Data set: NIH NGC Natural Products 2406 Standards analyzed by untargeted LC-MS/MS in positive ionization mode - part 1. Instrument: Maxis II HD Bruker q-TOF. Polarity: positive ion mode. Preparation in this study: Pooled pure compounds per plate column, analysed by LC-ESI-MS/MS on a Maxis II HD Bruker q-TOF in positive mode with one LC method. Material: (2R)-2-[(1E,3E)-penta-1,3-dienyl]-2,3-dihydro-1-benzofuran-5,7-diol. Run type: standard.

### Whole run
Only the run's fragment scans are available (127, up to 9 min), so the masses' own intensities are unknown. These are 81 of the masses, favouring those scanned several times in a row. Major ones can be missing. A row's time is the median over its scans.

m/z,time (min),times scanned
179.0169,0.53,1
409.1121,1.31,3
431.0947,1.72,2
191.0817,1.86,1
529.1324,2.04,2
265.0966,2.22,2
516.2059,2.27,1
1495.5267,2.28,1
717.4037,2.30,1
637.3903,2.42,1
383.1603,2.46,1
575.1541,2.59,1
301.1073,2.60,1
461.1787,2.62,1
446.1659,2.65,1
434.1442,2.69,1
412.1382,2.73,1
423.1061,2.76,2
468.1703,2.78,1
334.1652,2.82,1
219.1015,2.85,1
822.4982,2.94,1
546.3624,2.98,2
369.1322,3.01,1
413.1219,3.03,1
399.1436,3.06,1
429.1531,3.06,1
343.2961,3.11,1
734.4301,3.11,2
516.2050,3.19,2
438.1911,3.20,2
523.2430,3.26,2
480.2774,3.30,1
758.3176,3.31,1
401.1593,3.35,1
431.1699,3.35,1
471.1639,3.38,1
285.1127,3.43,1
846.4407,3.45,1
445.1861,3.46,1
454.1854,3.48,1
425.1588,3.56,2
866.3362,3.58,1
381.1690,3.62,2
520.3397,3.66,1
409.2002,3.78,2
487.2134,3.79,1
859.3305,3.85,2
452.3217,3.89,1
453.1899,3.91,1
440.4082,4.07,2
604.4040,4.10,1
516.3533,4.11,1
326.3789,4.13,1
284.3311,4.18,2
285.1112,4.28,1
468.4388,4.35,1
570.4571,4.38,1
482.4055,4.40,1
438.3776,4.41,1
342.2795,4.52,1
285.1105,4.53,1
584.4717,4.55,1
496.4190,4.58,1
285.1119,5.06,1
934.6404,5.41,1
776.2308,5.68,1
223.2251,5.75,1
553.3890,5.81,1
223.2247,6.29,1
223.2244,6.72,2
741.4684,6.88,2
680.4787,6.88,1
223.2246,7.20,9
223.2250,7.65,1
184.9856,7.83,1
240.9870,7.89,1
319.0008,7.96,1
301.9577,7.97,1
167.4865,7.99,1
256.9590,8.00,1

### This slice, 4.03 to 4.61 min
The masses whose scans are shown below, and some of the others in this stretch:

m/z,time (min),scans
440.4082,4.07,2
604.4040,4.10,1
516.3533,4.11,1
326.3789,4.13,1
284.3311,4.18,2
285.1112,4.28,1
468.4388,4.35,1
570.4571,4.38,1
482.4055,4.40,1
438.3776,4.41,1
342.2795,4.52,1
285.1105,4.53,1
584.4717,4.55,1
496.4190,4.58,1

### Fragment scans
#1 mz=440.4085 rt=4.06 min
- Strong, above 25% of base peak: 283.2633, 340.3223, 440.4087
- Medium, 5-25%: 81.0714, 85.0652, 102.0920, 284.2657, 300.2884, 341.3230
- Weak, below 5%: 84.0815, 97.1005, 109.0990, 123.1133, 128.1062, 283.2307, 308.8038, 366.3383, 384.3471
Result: Ion C27H54NO3+, likely [M+H]+ of C27H53NO3; structure open.
Structure candidates for C27H53NO3 [M+H]+, most likely first:
  CCCCCCCCCCCCCCCC(=O)OCCN1C(C)(C)CC(O)CC1(C)C (in silico): 20%
  not listed: 80%
Peak assignments:
  81.0714 C6H9+
  84.0815 C5H10N+
  85.0652 C5H9O+
  97.1005 C7H13+
  102.0920 C5H12NO+
  128.1062 C7H14NO+
  283.2633 C18H35O2+
  300.2884 C18H38NO2+
  340.3223 C21H42NO2+
  366.3383 C23H44NO2+
  384.3471 C23H46NO3+
  440.4087 precursor

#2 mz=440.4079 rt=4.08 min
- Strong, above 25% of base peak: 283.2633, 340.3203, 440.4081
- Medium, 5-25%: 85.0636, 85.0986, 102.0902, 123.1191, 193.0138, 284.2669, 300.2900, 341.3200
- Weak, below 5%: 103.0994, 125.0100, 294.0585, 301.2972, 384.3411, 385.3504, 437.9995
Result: Ion C27H54NO3+, likely [M+H]+ of C27H53NO3; structure open.
Structure candidates for C27H53NO3 [M+H]+, most likely first:
  CCCCCCCCCCCCCCCC(=O)OCCN1C(C)(C)CC(O)CC1(C)C (in silico): 20%
  not listed: 80%
Peak assignments:
  85.0636 C5H9O+
  102.0902 C5H12NO+
  283.2633 C18H35O2+
  300.2900 C18H38NO2+
  340.3203 C21H42NO2+
  341.3200 C25H41+
  440.4081 precursor

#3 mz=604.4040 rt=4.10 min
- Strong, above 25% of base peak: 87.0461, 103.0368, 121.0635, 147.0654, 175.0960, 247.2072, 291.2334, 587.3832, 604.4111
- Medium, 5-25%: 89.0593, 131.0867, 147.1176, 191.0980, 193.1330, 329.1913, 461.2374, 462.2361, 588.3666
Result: Ion formula probably C31H58NO10+. This scan alone may not settle the call.
Peak assignments:
  89.0593 C4H9O2+
  121.0635 C8H9O+
  131.0867 C10H11+
  147.0654 C6H11O4+
  147.1176 C11H15+
  175.0960 C8H15O4+
  247.2072 C17H27O+
  291.2334 C19H31O2+
  329.1913 C24H25O+
  461.2374 C22H37O10+
  462.2361 C21H36NO10+
  587.3832 C31H55O10+
  604.4111 precursor

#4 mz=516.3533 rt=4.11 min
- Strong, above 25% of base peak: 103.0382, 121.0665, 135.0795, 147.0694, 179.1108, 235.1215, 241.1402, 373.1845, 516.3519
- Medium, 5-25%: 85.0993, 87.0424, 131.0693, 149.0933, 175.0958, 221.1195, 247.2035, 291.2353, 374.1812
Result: The ion is C27H50NO8+.
Peak assignments:
  85.0993 C6H13+
  87.0424 C4H7O2+
  103.0382 C4H7O3+
  121.0665 C8H9O+
  131.0693 C6H11O3+
  135.0795 C9H11O+
  175.0958 C8H15O4+
  247.2035 C17H27O+
  291.2353 C19H31O2+
  373.1845 C18H29O8+
  374.1812 C17H28NO8+
  516.3519 precursor

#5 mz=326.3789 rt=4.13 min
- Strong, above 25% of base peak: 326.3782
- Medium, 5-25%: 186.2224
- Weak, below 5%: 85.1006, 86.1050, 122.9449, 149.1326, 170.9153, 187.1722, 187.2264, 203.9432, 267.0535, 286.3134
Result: Tentatively Didecyl-dimethylammonium, CCCCCCCCCC[N+](C)(C)CCCCCCCCCC or a related isomer (C22H48N, [M]+).
Peak assignments:
  85.1006 C6H13+
  186.2224 C12H28N+
  326.3782 precursor

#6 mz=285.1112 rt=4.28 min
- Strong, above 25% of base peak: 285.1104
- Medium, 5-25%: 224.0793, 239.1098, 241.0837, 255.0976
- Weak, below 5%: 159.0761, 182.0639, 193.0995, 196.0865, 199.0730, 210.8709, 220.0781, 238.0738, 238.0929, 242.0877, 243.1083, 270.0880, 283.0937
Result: Ion formula probably C17H17O4+.

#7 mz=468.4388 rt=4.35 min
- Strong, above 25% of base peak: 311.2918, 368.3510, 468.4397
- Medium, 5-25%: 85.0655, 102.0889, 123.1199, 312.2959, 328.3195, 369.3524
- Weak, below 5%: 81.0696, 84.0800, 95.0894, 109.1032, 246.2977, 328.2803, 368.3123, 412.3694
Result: Tentatively CCCCCCCCCCCCCCCCCC(=O)OCCN1C(C)(C)CC(O)CC1(C)C or a related isomer (C29H57NO3, [M+H]+).
Peak assignments:
  84.0800 C5H10N+
  85.0655 C5H9O+
  311.2918 C20H39O2+
  328.3195 C20H42NO2+
  368.3123 C22H42NO3+
  368.3510 C23H46NO2+
  468.4397 precursor

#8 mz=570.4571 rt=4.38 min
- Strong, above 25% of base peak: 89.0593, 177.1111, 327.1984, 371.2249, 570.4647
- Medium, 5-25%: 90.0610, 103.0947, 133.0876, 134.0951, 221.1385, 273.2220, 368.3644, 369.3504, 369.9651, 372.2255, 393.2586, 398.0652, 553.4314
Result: Ion formula probably C29H64NO9+.
Structure candidates for C29H60O9 [M+NH4]+, most likely first:
  CCCCCCCCCCCCCOCCOCCOCCOCCOCCOCCOCCOCCO: 23%
  CC(C)CCCCCCCCCCOCCOCCOCCOCCOCCOCCOCCOCCO: 6%
  not listed: 71%
Peak assignments:
  89.0593 C4H9O2+
  133.0876 C6H13O3+
  177.1111 C8H17O4+
  221.1385 C10H21O5+
  273.2220 C19H29O+
  327.1984 C14H31O8+
  371.2249 C16H35O9+
  553.4314 C29H61O9+

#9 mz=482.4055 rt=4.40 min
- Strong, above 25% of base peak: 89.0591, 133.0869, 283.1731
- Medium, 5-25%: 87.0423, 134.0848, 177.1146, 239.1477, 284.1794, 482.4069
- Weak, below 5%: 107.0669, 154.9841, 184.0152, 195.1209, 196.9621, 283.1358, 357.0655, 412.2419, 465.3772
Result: The ion is C25H56NO7+.
Peak assignments:
  87.0423 C4H7O2+
  239.1477 C10H23O6+
  283.1731 C12H27O7+
  465.3772 C25H53O7+
  482.4069 precursor

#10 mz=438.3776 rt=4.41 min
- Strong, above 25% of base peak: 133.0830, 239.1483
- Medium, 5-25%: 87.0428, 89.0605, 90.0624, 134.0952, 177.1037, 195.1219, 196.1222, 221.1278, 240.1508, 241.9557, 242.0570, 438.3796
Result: Ion C23H52NO6+, likely [M+NH4]+ of C23H48O6; structure open.
Structure candidates for C23H48O6 [M+NH4]+, most likely first:
  2-[2-[2-[2-(2-tridecoxyethoxy)ethoxy]ethoxy]ethoxy]ethanol, CCCCCCCCCCCCCOCCOCCOCCOCCOCCO: 13%
  CCCCCCCCCCCC(C)OCCOCCOCCOCCOCCO (in silico): 8%
  CCCCCCCC(CCCCC)OCCOCCOCCOCCOCCO: 3%
  not listed: 76%
Peak assignments:
  87.0428 C4H7O2+
  195.1219 C8H19O5+
  239.1483 C10H23O6+
  438.3796 precursor

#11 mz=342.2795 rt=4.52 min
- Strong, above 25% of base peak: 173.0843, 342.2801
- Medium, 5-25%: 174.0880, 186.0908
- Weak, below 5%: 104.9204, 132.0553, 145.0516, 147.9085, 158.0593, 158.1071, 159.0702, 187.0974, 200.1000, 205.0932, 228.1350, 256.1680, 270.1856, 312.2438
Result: [M+H]+ of C23H35NO; probably Dihydroevocarpine, CCCCCCCCCCCCCc1cc(=O)c2ccccc2n1C or a near isomer.
Structure candidates for C23H35NO [M+H]+, most likely first:
  Dihydroevocarpine, CCCCCCCCCCCCCc1cc(=O)c2ccccc2n1C: 38%
  not listed: 62%
Peak assignments:
  158.0593 C10H8NO+
  186.0908 C12H12NO+
  256.1680 C17H22NO+
  270.1856 C18H24NO+
  342.2801 precursor

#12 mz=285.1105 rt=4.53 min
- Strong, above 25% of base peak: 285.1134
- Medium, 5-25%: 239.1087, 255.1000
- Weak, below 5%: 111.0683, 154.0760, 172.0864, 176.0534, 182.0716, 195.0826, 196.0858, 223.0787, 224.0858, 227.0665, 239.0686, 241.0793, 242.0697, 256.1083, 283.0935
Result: Ion formula probably C17H17O4+.
Structure candidates for C17H16O4 [M+H]+, most likely first:
  2,3-bis(4-methoxyphenyl)prop-2-enoic acid, COc1ccc(C=C(C(=O)O)c2ccc(OC)cc2)cc1: 20%
  3,6-dimethoxy-9,10-dihydrophenanthrene-9-carboxylic acid, COc1ccc2c(c1)-c1cc(OC)ccc1C(C(=O)O)C2: 5%
  not listed: 75%
Peak assignments:
  195.0826 C14H11O+
  239.0686 C15H11O3+
  239.1087 C16H15O2+
  255.1000 C16H15O3+
  285.1134 precursor

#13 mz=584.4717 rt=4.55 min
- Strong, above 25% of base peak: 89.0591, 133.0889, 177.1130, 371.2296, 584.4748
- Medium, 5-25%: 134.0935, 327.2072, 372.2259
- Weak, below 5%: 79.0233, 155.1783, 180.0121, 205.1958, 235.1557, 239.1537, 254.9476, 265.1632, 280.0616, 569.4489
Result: The ion is C30H66NO9+.
Peak assignments:
  89.0591 C4H9O2+
  155.1783 C11H23+
  177.1130 C8H17O4+
  205.1958 C15H25+
  235.1557 C11H23O5+
  371.2296 C16H35O9+
  372.2259 C15H34NO9+
  584.4748 precursor

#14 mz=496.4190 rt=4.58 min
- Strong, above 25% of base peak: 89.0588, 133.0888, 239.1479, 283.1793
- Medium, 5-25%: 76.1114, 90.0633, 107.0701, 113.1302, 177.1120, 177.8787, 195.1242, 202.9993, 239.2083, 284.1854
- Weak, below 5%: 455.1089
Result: The ion is C26H58NO7+.
Peak assignments:
  107.0701 C4H11O3+
  195.1242 C8H19O5+
  239.1479 C10H23O6+

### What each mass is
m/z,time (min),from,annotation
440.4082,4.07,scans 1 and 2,probably C27H53NO3 [M+H]+
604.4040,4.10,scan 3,tentatively C31H58NO10+
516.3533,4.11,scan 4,C27H50NO8+
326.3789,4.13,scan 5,"tentatively Didecyl-dimethylammonium or an isomer, C22H48N [M]+, usually a lab contaminant"
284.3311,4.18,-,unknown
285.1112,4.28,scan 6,tentatively C17H17O4+
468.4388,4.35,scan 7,"tentatively CCCCCCCCCCCCCCCCCC(=O)OCCN1C(C)(C)CC(O)CC1(C)C or an isomer, C29H57NO3 [M+H]+, usually a lab contaminant"
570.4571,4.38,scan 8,tentatively C29H64NO9+
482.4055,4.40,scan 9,C25H56NO7+
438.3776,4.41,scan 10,probably C23H48O6 [M+NH4]+
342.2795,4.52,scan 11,"likely Dihydroevocarpine or an isomer, C23H35NO [M+H]+"
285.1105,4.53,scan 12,tentatively C17H17O4+
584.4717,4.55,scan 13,C30H66NO9+
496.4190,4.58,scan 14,C26H58NO7+